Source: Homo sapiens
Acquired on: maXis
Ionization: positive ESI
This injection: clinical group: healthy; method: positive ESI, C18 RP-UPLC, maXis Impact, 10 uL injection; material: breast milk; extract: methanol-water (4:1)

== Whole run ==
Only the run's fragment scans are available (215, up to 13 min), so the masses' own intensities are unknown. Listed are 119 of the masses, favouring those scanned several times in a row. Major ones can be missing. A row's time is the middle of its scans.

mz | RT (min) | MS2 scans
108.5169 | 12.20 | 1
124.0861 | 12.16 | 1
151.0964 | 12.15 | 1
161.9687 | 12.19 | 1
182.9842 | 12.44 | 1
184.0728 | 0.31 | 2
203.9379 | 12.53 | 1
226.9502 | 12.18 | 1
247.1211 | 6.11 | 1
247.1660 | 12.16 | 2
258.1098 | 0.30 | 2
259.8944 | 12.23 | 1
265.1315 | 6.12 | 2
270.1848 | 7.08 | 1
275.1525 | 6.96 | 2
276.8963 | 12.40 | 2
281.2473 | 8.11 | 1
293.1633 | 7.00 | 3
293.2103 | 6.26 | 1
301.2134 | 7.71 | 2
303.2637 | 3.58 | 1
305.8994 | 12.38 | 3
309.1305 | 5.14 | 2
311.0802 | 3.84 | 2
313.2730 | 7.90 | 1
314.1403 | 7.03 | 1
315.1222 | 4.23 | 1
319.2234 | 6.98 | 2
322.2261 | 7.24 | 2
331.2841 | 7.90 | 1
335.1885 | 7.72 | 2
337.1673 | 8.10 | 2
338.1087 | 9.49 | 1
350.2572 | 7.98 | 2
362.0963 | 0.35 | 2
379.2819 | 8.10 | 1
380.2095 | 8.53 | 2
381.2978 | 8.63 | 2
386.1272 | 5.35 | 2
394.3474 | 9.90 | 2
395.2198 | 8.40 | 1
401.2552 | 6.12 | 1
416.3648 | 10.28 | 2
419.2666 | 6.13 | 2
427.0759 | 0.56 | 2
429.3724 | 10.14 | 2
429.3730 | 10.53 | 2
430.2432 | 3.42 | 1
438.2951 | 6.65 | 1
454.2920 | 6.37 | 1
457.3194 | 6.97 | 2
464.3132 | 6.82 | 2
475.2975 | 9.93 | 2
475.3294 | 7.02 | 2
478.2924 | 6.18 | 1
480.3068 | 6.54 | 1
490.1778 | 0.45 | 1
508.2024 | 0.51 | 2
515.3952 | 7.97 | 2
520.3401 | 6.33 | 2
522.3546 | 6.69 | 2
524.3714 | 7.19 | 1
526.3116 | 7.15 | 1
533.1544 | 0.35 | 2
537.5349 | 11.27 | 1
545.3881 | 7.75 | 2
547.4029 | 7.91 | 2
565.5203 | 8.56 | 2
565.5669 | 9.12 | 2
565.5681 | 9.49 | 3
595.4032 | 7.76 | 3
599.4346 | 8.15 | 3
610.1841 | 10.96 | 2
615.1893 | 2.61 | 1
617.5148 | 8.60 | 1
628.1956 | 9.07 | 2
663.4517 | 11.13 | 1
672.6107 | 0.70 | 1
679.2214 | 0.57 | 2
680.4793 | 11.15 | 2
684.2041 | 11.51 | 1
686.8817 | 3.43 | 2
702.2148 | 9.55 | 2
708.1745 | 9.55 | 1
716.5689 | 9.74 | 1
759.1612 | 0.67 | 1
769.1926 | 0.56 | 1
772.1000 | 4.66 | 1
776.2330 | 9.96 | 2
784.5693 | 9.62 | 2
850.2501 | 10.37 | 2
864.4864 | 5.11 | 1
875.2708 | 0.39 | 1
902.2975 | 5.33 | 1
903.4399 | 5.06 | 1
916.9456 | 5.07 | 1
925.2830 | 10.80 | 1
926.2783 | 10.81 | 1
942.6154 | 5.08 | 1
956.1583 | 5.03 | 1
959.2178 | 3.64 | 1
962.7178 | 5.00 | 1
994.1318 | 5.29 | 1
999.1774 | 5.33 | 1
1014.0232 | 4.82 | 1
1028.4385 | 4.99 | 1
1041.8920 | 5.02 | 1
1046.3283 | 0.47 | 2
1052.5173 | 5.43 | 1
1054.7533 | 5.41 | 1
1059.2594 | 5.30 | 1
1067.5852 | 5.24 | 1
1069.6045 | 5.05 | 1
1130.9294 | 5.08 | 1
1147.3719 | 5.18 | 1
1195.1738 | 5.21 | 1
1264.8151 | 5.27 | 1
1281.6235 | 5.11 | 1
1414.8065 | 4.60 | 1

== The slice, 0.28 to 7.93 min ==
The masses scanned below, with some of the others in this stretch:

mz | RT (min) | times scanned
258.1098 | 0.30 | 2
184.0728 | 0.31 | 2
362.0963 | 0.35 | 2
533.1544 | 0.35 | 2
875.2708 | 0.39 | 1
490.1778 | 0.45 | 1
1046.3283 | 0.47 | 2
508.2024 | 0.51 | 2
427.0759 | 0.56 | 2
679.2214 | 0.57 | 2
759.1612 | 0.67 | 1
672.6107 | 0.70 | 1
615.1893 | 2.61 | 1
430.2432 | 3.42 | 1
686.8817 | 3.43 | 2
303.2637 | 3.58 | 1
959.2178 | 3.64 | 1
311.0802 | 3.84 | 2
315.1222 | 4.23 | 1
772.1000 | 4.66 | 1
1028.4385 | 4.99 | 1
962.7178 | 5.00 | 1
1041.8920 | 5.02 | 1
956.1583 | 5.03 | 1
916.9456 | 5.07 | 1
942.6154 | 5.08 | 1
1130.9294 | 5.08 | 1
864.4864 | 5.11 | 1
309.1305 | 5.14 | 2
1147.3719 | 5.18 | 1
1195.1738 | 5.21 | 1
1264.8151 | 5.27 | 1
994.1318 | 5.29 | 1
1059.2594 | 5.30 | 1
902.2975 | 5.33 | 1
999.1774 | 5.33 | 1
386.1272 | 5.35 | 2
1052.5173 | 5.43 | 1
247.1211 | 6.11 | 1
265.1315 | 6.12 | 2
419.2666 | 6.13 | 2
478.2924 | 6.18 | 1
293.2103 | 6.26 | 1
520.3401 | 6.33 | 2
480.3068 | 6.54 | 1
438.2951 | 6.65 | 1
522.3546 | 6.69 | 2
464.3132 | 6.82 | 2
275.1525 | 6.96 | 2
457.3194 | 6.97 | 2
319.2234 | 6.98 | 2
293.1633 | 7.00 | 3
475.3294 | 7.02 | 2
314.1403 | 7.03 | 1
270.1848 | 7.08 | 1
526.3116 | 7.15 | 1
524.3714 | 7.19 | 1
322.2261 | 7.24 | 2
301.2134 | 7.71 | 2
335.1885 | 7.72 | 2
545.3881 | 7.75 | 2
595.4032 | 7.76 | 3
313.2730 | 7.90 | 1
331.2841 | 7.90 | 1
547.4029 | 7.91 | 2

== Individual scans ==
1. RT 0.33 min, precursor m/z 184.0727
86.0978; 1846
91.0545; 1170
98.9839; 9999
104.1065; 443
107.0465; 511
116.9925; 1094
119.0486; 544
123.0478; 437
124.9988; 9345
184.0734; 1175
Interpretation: Composition C5H15NO4P+; not identified further. This scan alone may not settle the call. Estimated probability 0.96.
Annotated peaks: 98.9839 H4O4P+ (loss of C5H11N); 104.1065 C5H14NO+ (loss of HPO3); 124.9988 C2H6O4P+ (loss of C3H9N); 184.0734 precursor

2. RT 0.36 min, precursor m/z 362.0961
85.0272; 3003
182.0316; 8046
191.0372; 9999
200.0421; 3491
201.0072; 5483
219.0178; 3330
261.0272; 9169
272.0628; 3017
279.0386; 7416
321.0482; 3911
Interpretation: Losses from the precursor: C6H10O5 to 200.0421, C6H12O6 to 182.0316. Formula: undetermined. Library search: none.

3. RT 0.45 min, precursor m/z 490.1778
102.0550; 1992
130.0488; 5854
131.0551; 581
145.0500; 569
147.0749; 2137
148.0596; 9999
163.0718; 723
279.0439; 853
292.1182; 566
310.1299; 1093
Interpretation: Likely magnesium adduct ion: MgC17H30N4O11+. Estimated probability 0.56.

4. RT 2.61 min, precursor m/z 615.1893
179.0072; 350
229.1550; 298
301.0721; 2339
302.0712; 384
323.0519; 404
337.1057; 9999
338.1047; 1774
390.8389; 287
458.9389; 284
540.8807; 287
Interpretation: Formula: undetermined. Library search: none.

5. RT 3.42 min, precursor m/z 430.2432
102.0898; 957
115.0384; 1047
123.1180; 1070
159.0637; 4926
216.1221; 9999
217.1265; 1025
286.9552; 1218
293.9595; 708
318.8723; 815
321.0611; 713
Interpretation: Best ion formula, uncertain: C21H36NO8+. This scan alone may not settle the call. Estimated probability 0.80.
Annotated peaks: 115.0384 C5H7O3+; 216.1221 C10H18NO4+

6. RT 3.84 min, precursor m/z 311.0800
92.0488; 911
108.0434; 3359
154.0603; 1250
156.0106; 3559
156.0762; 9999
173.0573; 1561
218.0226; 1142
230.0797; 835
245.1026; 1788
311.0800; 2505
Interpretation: Likely Sulfadimethoxine, COc1cc(NS(=O)(=O)c2ccc(N)cc2)nc(OC)n1 (C12H14N4O4S, [M+H]+). Estimated probability 0.79. Likely class: Benzene and substituted derivatives.
Structure candidates for C12H14N4O4S [M+H]+, most likely first: Sulfadimethoxine, COc1cc(NS(=O)(=O)c2ccc(N)cc2)nc(OC)n1: 0.79; sulphamoprine, COc1cc(OC)nc(NS(=O)(=O)c2ccc(N)cc2)n1: 0.09; Sulfadoxine, COc1ncnc(NS(=O)(=O)c2ccc(N)cc2)c1OC: 0.05; none of these: 0.07
Annotated peaks: 92.0488 C6H6N+ (piece *c1ccc(N)cc1); 154.0603 C6H8N3O2+ (piece *Nc1cc(OC)nc(OC)n1); 156.0106 C6H6NO2S+ (piece *S(=O)(=O)c1ccc(N)cc1); 156.0762 C6H10N3O2+ (piece *Nc1cc(OC)nc(OC)n1); 218.0226 C6H8N3O4S+ (piece *S(=O)(=O)Nc1cc(OC)nc(OC)n1); 245.1026 C12H13N4O2+ (loss of H2O2S); 311.0800 precursor

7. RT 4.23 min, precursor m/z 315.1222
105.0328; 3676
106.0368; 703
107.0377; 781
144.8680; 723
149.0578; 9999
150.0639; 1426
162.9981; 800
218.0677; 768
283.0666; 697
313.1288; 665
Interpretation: Best ion formula, uncertain: C18H19O5+. Much of the strong signal is not assigned to this ion.

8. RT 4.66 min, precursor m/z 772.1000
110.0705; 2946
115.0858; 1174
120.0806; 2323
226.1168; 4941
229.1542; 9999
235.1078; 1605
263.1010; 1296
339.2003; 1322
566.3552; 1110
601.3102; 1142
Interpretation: By mass alone: 120.0806 C8H10N+, 115.0858 C5H11N2O+, 110.0705 C5H8N3+. Possible markers: 120.0806 (phenylalanine immonium), 110.0705 (histidine immonium). Formula: undetermined. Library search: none.

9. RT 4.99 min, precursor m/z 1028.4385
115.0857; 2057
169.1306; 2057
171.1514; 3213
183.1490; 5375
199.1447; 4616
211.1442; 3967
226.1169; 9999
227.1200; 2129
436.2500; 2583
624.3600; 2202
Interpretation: By mass alone: 115.0857 C5H11N2O+. Formula: undetermined. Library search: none.

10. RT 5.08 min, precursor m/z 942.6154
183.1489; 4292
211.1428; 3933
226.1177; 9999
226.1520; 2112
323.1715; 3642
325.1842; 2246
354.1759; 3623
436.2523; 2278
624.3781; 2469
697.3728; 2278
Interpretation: Formula: undetermined. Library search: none.

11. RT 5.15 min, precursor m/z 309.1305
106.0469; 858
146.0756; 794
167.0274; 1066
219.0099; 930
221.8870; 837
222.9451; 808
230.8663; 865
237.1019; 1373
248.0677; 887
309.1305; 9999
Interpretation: Composition C14H22NaO6+; not identified further. This ion alone may not settle the call.

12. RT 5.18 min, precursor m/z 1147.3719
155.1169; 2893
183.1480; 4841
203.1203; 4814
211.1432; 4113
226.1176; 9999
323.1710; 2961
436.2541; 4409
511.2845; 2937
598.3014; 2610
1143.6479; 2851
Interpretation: Formula: undetermined. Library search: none.

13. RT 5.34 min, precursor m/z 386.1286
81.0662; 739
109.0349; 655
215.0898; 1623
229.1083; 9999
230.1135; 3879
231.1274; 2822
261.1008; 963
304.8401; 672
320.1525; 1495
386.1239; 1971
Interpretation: Ion C18H20N5O3S+, likely [M+H]+ of C18H19N5O3S; structure open. Estimated probability 0.79.
Structure candidates for C18H19N5O3S [M+H]+, most likely first: COc1ccc(C)c(Nc2nccnc2NS(=O)(=O)c2cccc(N)c2)c1: 0.16; Nc1ccc(S(=O)(=O)Nc2nc3ccccc3nc2N2CCOCC2)cc1: 0.03; none of these: 0.81
Annotated peaks: 215.0898 C14H15S+ (loss of C4H5N5O3); 229.1083 C12H13N4O+ (loss of C6H7NO2S); 386.1239 precursor

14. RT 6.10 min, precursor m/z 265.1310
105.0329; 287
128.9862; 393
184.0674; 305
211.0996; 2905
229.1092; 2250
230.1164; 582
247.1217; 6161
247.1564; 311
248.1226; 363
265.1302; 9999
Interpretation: Losses from the precursor: H2O to 247.1217, 2 H2O to 229.1092, 3 H2O to 211.0996. Tentative formulas, best first: C10H22N2O4P+, score 0.87. If right, neutral C10H21N2O4P, [M+H]+. Assuming C10H22N2O4P+: peaks explained: 247.1217 C10H20N2O3P+, 105.0329 C7H5O+. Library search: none.

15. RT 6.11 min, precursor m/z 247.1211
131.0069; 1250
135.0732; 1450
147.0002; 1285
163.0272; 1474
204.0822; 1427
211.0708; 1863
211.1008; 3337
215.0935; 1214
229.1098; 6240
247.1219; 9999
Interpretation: Losses from the precursor: H2O to 229.1098, 2 H2O to 211.1008. Formula: undetermined. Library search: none.

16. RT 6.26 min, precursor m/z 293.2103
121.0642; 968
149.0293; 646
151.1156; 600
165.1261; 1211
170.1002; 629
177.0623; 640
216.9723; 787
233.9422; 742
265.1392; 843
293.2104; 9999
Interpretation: Best ion formula, uncertain: C18H29O3+. This scan alone may not settle the call.

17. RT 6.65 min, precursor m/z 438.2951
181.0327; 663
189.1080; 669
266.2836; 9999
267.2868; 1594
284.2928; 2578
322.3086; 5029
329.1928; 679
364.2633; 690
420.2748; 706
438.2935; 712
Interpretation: Composition C21H45NO6P+; not identified further. This scan alone may not settle the call. Estimated probability 0.94.
Annotated peaks: 266.2836 C18H36N+ (loss of C3H9O6P); 438.2935 precursor

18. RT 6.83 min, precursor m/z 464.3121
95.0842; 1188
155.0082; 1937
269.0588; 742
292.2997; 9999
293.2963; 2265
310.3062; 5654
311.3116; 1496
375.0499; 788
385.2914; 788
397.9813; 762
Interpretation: Probably LPE O-18:2, C23H46NO6P, as [M+H]+.

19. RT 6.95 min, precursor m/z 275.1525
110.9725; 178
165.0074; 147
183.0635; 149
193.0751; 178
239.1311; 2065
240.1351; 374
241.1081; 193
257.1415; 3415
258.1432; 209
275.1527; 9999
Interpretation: Losses from the precursor: H2O to 257.1415, 2 H2O to 239.1311. Formula: undetermined. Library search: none.

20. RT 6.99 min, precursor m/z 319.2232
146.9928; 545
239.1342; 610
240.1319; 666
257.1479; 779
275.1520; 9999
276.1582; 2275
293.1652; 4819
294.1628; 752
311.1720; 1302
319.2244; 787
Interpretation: Best ion formula, uncertain: C18H32NaO3+. This ion alone may not settle the call. Much of the strong signal is not assigned to this ion.

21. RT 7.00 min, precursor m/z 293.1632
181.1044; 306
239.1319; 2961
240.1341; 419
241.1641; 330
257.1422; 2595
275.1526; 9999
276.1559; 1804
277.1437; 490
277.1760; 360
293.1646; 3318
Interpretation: Losses from the precursor: H2O to 275.1526, 2 H2O to 257.1422, 3 H2O to 239.1319. Formula: undetermined. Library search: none.

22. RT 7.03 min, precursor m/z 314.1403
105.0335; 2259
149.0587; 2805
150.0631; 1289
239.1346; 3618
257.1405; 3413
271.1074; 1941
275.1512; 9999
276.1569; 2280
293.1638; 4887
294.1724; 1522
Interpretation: Best ion formula, uncertain: C18H20NO4+. This scan alone may not settle the call. Much of the strong signal is not assigned to this ion.

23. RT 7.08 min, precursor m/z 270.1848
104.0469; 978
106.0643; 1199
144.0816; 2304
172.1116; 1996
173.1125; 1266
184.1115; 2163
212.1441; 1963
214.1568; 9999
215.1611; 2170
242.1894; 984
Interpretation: Composition C18H24NO+; not identified further. This scan alone may not settle the call. Much of the strong signal is not assigned to this ion.

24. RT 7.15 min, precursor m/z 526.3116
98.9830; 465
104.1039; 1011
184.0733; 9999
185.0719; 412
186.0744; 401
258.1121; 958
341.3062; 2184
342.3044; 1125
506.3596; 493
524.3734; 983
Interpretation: Probably LPS 18:0, C24H48NO9P, as [M+H]+. This scan alone may not settle the call. Estimated probability 0.81.
Annotated peaks: 184.0733 C5H15NO4P+; 258.1121 C15H16NO3+; 341.3062 C21H41O3+ (loss of C3H8NO6P)

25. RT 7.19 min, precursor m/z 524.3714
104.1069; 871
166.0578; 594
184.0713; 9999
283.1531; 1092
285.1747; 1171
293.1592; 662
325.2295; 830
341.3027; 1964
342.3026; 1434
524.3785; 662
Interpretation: Composition C26H55NO7P+; not identified further.

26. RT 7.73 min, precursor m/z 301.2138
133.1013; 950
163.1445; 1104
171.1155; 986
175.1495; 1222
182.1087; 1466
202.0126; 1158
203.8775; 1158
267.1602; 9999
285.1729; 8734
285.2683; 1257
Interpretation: Best ion formula, uncertain: C18H30NaO2+. This scan alone may not settle the call. Much of the strong signal is not assigned to this ion.

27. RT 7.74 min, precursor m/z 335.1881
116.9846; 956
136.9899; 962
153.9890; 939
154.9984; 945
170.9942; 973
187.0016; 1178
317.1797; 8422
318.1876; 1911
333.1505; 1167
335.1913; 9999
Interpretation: Tentative formulas, best first: C16H31O5S+, score 0.09. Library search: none.

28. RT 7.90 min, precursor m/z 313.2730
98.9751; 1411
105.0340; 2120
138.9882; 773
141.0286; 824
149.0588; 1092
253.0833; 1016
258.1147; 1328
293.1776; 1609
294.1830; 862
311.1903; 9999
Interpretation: Best ion formula, uncertain: C19H37O3+. This ion alone may not settle the call. Much of the strong signal is not assigned to this ion.

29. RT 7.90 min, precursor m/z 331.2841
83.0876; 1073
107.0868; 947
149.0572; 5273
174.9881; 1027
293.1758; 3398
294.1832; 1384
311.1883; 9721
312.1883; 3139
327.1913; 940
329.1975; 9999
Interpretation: Composition C19H39O4+; not identified further. This scan alone may not settle the call. Much of the strong signal is not assigned to this ion.

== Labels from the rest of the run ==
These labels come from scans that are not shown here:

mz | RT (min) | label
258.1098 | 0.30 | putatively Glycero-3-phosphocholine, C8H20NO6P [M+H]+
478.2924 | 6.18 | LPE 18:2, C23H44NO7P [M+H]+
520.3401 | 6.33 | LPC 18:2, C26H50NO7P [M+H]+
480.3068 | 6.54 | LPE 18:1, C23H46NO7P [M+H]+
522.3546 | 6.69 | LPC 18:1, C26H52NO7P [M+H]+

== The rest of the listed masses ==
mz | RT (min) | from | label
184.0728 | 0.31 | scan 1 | probably C5H15NO4P+
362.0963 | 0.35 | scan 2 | unknown
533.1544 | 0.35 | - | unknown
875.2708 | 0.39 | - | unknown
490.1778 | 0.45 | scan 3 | probably a magnesium adduct ion
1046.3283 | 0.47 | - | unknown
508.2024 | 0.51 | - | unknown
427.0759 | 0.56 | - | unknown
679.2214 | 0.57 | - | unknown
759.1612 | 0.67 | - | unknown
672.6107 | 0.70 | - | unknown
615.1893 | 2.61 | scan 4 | unknown
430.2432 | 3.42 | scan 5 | tentatively C21H36NO8+
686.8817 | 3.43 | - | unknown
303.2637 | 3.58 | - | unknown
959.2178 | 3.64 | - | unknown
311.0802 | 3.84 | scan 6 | likely Sulfadimethoxine, C12H14N4O4S [M+H]+, often an added standard
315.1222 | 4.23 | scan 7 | tentatively C18H19O5+ (the spectrum may be mixed)
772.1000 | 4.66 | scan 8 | unknown
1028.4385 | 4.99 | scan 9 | unknown
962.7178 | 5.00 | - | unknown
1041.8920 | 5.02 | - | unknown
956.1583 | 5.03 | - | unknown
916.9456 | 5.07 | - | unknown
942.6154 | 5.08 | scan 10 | unknown
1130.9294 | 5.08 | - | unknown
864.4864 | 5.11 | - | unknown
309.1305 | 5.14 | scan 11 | probably C14H22NaO6+
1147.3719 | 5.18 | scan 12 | unknown
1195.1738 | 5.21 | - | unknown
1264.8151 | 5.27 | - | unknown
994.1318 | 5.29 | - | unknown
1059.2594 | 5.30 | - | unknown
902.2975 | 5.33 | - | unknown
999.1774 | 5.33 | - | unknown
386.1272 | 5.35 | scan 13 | probably C18H19N5O3S [M+H]+
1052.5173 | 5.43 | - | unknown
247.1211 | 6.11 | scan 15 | unknown
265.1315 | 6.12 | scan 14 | unknown
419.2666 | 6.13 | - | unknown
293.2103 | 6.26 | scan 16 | tentatively C18H29O3+
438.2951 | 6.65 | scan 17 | probably C21H45NO6P+
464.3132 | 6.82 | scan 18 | likely LPE O-18:2, C23H46NO6P [M+H]+
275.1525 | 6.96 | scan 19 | unknown
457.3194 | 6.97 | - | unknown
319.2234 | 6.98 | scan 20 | tentatively C18H32NaO3+ (the spectrum may be mixed)
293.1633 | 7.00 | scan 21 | unknown
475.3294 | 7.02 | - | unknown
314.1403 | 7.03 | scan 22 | tentatively C18H20NO4+ (the spectrum may be mixed)
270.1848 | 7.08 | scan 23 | probably C18H24NO+ (the spectrum may be mixed)
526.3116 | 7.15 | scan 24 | likely LPS 18:0, C24H48NO9P [M+H]+
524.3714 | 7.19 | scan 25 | probably C26H55NO7P+
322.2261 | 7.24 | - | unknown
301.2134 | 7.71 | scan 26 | tentatively C18H30NaO2+ (the spectrum may be mixed)
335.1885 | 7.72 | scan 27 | unknown
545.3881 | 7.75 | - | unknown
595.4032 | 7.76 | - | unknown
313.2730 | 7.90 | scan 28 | tentatively C19H37O3+ (the spectrum may be mixed)
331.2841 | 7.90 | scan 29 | probably C19H39O4+ (the spectrum may be mixed)
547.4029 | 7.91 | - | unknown